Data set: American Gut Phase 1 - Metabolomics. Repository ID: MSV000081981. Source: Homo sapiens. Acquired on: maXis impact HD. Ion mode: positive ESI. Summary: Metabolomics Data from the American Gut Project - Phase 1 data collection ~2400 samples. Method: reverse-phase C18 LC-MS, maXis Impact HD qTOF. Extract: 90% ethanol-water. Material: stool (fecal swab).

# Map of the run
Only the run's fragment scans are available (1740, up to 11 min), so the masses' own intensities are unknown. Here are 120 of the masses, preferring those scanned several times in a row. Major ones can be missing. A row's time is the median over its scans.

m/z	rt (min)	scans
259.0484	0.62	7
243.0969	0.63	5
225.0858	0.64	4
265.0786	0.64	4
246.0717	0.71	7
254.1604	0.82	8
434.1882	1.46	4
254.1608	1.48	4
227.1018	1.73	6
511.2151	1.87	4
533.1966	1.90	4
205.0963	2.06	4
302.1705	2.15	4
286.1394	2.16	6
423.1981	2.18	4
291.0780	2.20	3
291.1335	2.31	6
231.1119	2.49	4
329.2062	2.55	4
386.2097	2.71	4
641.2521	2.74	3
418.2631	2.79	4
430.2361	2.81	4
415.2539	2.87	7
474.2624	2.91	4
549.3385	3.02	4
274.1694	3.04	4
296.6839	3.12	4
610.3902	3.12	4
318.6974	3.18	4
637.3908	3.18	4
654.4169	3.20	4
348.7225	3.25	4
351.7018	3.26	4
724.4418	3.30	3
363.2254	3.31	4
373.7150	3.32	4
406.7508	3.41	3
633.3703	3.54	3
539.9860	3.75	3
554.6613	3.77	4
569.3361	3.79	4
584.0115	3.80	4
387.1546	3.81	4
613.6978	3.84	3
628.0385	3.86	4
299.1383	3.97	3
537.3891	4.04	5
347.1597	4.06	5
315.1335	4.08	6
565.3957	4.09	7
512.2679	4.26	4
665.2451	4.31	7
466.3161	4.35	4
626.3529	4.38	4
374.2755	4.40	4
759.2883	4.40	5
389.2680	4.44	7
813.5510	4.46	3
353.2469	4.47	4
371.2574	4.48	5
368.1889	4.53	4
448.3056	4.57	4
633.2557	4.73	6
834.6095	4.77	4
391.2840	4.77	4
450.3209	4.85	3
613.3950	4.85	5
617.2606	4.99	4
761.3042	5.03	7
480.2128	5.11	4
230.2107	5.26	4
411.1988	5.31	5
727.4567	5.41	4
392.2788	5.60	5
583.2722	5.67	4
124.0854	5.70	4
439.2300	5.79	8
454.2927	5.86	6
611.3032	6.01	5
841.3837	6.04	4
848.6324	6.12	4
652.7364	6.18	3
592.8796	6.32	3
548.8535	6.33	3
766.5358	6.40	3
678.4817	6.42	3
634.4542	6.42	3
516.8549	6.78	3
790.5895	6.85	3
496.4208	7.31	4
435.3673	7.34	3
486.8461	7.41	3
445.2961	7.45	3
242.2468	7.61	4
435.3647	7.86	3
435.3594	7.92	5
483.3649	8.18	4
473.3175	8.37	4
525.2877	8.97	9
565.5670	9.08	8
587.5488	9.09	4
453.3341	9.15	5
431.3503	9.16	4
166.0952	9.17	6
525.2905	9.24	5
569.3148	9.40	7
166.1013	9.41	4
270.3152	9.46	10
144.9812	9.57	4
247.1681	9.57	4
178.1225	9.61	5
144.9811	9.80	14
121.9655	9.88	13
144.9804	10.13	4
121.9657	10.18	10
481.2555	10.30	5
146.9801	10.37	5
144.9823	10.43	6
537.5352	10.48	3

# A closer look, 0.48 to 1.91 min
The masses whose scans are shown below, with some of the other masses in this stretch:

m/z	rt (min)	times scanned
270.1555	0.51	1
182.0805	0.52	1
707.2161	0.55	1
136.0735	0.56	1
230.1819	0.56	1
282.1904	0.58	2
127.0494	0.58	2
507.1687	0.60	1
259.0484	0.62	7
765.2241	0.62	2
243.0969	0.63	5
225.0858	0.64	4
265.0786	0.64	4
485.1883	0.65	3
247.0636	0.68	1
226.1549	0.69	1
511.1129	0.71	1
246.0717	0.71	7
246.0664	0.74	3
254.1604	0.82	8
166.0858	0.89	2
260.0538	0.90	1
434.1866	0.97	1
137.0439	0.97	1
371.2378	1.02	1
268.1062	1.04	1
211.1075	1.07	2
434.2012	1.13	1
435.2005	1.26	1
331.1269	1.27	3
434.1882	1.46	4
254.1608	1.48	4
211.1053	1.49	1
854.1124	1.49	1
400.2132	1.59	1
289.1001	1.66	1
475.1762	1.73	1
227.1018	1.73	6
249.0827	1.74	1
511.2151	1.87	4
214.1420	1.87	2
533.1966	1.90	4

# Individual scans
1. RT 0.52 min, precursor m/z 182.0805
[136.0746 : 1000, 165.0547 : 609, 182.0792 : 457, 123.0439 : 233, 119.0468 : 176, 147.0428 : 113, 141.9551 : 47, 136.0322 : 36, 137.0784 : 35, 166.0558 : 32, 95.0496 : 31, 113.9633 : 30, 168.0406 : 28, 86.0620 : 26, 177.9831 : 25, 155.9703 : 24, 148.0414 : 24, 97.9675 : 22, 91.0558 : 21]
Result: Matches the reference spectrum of Tyrosine. Formula C9H11NO3, ion [M+H]+, structure NC(Cc1ccc(O)cc1)C(=O)O. Stereochemistry is not determined.
Assigned peaks:
m/z 95.0496 C6H7O+ (loss of C3H5NO2)
m/z 123.0439 C7H7O2+ (loss of C2H5NO)
m/z 136.0746 C8H10NO+ (loss of CH2O2)
m/z 147.0428 C9H7O2+ (loss of H2O + NH3)
m/z 165.0547 C9H9O3+ (loss of NH3)
m/z 182.0792 C9H12NO3+ precursor

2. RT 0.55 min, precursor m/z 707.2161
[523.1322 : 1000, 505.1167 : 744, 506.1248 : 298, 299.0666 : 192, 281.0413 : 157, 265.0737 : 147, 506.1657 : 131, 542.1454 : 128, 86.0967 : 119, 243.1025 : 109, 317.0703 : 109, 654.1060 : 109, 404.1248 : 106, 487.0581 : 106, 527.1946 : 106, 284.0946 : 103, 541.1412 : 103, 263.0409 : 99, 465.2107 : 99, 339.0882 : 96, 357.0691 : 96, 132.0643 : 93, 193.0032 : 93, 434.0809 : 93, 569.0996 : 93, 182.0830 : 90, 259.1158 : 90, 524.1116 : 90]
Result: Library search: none. Formula: undetermined. Low-mass fragments fit 132.0643 C5H10NO3+, 86.0967 C5H12N+.

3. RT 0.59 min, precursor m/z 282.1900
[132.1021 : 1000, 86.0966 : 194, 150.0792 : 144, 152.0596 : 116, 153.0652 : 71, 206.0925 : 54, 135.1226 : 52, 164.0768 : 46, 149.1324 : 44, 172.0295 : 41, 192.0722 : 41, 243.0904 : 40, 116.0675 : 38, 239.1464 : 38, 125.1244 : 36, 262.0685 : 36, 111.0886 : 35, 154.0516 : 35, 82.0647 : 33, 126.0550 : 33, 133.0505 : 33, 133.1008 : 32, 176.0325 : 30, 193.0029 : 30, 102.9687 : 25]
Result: Ion C12H28NO6+, likely [M+H]+ of C12H27NO6; structure open. This scan alone may not settle the call.
Assigned peaks:
m/z 86.0966 C5H12N+
m/z 132.1021 C6H14NO2+
m/z 149.1324 C11H17+
Chance of each structure for C12H27NO6 [M+H]+:
OCCOCCOCCOCCN(CCO)CCO, p=0.13
OCCOCCNCCOCCOCCOCCO, p=0.05
other, p=0.82

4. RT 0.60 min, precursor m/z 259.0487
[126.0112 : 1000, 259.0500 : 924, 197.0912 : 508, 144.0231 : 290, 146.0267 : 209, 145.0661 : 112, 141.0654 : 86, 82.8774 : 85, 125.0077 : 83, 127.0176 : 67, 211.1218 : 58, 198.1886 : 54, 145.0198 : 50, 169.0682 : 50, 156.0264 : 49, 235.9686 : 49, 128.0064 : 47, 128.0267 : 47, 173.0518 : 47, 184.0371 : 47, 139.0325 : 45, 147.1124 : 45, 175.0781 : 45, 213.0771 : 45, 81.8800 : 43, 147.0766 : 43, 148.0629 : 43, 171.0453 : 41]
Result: Ion C8H11N4O4S+, likely [M+H]+ of C8H10N4O4S; structure open. This scan alone may not settle the call.
Assigned peaks:
m/z 126.0112 C4H4N3S+
m/z 128.0267 C4H6N3S+
m/z 139.0325 C6H7N2S+
m/z 141.0654 C6H9N2O2+
m/z 146.0267 C5H8NO2S+
m/z 259.0500 C8H11N4O4S+ precursor
Chance of each structure for C8H10N4O4S [M+H]+:
CON=C(C(=O)NCC(=O)O)c1csc(N)n1 (in silico), p=0.14
other, p=0.86

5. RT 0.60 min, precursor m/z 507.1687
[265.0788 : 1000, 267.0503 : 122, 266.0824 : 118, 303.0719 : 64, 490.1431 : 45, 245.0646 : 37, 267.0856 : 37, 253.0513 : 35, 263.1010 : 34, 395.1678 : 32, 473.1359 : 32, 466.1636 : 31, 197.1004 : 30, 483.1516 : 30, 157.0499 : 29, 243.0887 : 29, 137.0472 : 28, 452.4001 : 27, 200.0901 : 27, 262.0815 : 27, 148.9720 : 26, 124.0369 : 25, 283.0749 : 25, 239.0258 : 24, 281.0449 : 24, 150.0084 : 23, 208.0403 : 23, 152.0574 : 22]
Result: Ion C20H28N4NaO10+, likely [2M+Na]+ of C10H14N2O5; structure open. Class: Carboxylic acids and derivatives. Another ion of the same compound would help confirm this.
Assigned peaks:
m/z 265.0788 C10H14N2NaO5+
m/z 303.0719 C13H11N4O5+
m/z 490.1431 C20H25N3NaO10+ (loss of NH3)

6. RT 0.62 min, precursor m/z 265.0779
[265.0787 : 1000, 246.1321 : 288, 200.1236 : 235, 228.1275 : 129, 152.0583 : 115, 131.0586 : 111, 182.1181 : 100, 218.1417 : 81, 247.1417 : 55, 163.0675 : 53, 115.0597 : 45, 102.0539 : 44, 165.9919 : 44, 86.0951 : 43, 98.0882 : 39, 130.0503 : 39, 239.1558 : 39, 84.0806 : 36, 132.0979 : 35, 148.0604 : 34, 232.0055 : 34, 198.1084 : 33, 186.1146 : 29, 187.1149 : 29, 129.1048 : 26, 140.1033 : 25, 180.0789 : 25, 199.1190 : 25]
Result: Elutes with scan 5, and together they fit one molecule, C10H14N2O5, as [2M+Na]+ there and [M+Na]+ here. So this ion is probably C10H14N2NaO5+.

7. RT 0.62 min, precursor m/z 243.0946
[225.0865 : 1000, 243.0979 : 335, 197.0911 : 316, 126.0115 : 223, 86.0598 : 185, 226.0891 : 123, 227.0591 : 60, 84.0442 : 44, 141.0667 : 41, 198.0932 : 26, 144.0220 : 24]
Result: Appears at about the same time as scan 5, and together they fit one molecule, C10H14N2O5, as [2M+Na]+ there and [M+H]+ here. Without that clue: Ion formula C8H16N2NaO5+; adduct and structure open. Another ion of the same compound would help confirm this.

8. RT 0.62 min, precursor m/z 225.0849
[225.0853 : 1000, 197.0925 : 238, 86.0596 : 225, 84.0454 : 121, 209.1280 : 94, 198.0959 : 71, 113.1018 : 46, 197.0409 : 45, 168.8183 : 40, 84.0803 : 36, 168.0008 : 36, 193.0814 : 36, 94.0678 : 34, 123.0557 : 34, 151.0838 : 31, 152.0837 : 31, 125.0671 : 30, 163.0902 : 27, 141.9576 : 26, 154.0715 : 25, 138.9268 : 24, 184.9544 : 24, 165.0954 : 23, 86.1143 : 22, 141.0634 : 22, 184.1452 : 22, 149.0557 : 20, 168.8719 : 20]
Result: Elutes with scan 5, and together they fit one molecule, C10H14N2O5, as [2M+Na]+ there and [M+H-H2O]+ here. Going by this scan only: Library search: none. Formula: undetermined. Neutral losses: C2H2O3 to 151.0838. Low-mass fragments fit 86.0596 C4H8NO+, 84.0803 C5H10N+.

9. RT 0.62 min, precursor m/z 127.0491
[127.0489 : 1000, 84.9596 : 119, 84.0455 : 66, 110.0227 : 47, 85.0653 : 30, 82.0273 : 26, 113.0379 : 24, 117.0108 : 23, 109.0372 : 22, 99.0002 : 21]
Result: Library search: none. Formula: undetermined. Neutral losses: NH3 to 110.0227, H2O to 109.0372, CH3NO to 82.0273. Low-mass fragments fit 110.0227 C5H4NO2+.

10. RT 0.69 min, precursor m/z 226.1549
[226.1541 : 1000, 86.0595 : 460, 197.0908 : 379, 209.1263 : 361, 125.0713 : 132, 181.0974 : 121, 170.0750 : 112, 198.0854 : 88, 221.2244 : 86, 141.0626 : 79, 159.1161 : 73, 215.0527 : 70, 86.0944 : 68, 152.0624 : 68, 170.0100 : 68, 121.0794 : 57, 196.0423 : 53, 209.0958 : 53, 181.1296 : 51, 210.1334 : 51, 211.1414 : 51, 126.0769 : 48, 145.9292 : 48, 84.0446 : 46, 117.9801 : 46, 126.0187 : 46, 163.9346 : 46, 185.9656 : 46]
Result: Tentative composition C11H20N3O2+.

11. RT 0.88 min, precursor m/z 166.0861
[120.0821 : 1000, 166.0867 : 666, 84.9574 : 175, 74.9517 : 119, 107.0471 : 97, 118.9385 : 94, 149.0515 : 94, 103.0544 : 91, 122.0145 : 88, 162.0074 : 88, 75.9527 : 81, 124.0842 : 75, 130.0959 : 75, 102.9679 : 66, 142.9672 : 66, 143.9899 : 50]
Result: Ion formula C9H12NO2+; adduct and structure open.

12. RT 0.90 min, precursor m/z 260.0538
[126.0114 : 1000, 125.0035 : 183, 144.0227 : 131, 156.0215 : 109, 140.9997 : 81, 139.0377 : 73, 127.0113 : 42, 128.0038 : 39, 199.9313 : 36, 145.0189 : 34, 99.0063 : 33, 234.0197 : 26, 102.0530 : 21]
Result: Tentative composition C8H11N4O4S+. The selected precursor is its M+1 isotope peak.

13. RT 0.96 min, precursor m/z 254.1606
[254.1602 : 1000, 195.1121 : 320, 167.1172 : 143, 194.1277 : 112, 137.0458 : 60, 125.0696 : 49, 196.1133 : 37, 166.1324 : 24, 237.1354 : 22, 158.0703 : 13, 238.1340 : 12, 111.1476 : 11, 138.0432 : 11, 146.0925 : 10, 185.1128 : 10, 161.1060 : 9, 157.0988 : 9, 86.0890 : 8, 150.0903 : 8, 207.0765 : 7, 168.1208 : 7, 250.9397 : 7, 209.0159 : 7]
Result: Tentatively Verpacamide A, NC(N)=NCCCC1NC(=O)C2CCCN2C1=O or a related isomer (C11H19N5O2, [M+H]+).
Assigned peaks:
m/z 125.0696 C6H9N2O+
m/z 137.0458 C5H5N4O+
m/z 158.0703 C9H8N3+
m/z 166.1324 C9H16N3+ (loss of C2H4N2O2)
m/z 167.1172 C9H15N2O+ (loss of C2H5N3O)
m/z 194.1277 C10H16N3O+ (loss of CH4N2O)
m/z 195.1121 C10H15N2O2+ (loss of CH5N3)
m/z 254.1602 C11H20N5O2+ precursor

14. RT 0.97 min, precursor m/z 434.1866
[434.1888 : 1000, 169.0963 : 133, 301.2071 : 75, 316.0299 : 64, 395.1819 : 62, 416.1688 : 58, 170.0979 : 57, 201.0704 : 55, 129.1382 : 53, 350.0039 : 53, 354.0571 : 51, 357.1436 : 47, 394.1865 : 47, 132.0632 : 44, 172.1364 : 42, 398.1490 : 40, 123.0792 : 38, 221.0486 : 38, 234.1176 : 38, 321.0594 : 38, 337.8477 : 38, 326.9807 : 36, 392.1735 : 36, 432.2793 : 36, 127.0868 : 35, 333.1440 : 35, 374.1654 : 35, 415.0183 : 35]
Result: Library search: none. Formula: undetermined. Neutral losses: C2H2O to 392.1735, C2H4O2 to 374.1654. Low-mass fragments fit 129.1382 C7H17N2+, 127.0868 C6H11N2O+.

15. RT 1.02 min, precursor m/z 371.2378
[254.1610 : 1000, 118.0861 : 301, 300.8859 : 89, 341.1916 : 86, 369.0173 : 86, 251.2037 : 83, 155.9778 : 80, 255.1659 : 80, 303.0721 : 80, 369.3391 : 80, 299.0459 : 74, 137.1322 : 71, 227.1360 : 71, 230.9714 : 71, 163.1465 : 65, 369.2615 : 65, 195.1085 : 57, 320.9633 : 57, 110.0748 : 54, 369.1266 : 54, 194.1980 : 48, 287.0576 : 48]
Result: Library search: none. Formula: undetermined. Low-mass fragments fit 163.1465 C12H19+, 137.1322 C10H17+, 118.0861 C5H12NO2+.

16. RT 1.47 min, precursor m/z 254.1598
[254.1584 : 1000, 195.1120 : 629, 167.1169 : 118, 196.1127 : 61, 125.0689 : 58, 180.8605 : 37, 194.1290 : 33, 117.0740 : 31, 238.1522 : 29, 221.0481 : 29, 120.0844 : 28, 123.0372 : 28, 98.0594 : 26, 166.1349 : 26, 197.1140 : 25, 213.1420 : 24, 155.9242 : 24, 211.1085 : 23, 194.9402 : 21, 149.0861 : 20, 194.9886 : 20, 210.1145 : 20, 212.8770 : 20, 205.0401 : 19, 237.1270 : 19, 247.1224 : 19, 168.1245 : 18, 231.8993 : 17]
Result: Ion C11H20N5O2+, likely [M+H]+ of C11H19N5O2; structure open. This scan alone may not settle the call.
Assigned peaks:
m/z 98.0594 C5H8NO+
m/z 167.1169 C9H15N2O+ (loss of C2H5N3O)
m/z 194.1290 C10H16N3O+ (loss of CH4N2O)
m/z 195.1120 C10H15N2O2+ (loss of CH5N3)
m/z 254.1584 C11H20N5O2+ precursor
Chance of each structure for C11H19N5O2 [M+H]+:
Verpacamide A, NC(N)=NCCCC1NC(=O)C2CCCN2C1=O, p=0.49
other, p=0.51

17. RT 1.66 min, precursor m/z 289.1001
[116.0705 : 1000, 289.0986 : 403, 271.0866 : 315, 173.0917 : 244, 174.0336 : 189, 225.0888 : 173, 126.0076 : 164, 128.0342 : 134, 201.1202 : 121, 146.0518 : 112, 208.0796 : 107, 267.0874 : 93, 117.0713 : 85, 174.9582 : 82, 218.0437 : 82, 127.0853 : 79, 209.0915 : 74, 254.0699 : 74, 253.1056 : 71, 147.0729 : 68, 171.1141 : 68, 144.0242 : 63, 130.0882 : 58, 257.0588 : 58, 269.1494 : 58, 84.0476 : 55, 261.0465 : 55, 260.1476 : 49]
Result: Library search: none. Formula: undetermined. Low-mass fragments fit 116.0705 C5H10NO2+.

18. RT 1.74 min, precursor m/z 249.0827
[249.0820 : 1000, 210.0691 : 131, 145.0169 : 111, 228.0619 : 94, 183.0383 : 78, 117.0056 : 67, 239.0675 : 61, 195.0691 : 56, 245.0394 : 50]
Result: Ion formula C10H14N2NaO4+; adduct and structure open. Another ion of the same compound would help confirm this.

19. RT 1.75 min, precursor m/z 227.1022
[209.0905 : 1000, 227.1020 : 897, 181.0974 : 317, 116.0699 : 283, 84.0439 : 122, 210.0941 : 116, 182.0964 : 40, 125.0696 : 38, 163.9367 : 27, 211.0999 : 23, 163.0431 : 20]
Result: Tentatively Cyclo(Pro-Glu), O=C(O)CCC1NC(=O)C2CCCN2C1=O or a related isomer (C10H14N2O4, [M+H]+). Class: Carboxylic acids and derivatives. This scan alone may not settle the call.
Assigned peaks:
m/z 84.0439 C4H6NO+
m/z 116.0699 C5H10NO2+
m/z 209.0905 C10H13N2O3+ (loss of H2O)
m/z 227.1020 C10H15N2O4+ precursor

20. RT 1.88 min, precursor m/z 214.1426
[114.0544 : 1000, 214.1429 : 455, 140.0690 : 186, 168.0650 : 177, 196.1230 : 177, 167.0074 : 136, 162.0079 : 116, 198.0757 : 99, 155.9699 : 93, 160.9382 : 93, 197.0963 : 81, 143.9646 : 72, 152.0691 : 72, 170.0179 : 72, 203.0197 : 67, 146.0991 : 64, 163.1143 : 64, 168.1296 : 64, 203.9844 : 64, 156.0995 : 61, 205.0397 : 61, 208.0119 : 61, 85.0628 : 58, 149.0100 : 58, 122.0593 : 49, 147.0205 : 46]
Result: Ion C11H20NO3+, likely [M+H]+ of C11H19NO3; structure open. This scan alone may not settle the call.
Assigned peaks:
m/z 114.0544 C5H8NO2+
m/z 140.0690 C7H10NO2+ (loss of C4H10O)
m/z 152.0691 C8H10NO2+
m/z 214.1429 C11H20NO3+ precursor

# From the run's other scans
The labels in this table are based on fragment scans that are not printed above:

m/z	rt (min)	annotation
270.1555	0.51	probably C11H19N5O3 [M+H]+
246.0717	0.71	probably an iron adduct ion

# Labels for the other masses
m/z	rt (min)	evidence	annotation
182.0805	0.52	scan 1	putatively Tyrosine, C9H11NO3 [M+H]+
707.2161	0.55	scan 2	unassigned
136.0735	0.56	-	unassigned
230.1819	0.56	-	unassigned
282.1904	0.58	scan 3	probably C12H27NO6 [M+H]+
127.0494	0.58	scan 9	unassigned
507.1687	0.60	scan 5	probably C10H14N2O5 [2M+Na]+
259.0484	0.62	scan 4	probably C8H10N4O4S [M+H]+
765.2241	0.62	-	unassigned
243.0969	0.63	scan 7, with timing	probably C8H16N2NaO5+, though it may just be [M+H]+ of the molecule that gives 507.1687 (C10H14N2O5)
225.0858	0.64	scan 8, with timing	probably [M+H-H2O]+ of the molecule that gives 507.1687 (C10H14N2O5)
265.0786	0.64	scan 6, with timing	probably [M+Na]+ of the molecule that gives 507.1687 (C10H14N2O5)
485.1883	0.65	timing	probably [2M+H]+ of the molecule that gives 507.1687 (C10H14N2O5)
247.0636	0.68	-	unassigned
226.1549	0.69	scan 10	tentatively C11H20N3O2+
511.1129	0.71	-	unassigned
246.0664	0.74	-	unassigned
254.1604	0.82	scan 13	tentatively Verpacamide A or an isomer, C11H19N5O2 [M+H]+
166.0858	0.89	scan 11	probably C9H12NO2+
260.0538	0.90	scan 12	perhaps an isotope peak of C8H11N4O4S+
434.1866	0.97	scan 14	unassigned
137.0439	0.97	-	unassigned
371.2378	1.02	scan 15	unassigned
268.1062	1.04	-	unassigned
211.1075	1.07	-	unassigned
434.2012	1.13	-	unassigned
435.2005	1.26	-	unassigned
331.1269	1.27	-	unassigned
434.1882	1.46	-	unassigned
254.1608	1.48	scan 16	probably C11H19N5O2 [M+H]+
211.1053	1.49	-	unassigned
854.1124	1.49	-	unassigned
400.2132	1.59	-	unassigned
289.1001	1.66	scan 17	unassigned
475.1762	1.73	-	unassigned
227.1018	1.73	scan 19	tentatively Cyclo(Pro-Glu) or an isomer, C10H14N2O4 [M+H]+
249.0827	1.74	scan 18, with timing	probably [M+Na]+ of the molecule that gives 227.1018 (tentatively Cyclo(Pro-Glu) or an isomer)
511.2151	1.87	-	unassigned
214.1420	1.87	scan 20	probably C11H19NO3 [M+H]+
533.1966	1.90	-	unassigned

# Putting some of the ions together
- At 0.60 min, 4 masses probably come from one molecule, C10H14N2O5: 507.1687 [2M+Na]+, 265.0786 [M+Na]+, 225.0858 [M+H-H2O]+ and 485.1883 [2M+H]+.
- At 1.73 min, 2 masses probably come from one molecule, tentatively Cyclo(Pro-Glu) or an isomer (C10H14N2O4): 227.1018 [M+H]+ and 249.0827 [M+Na]+.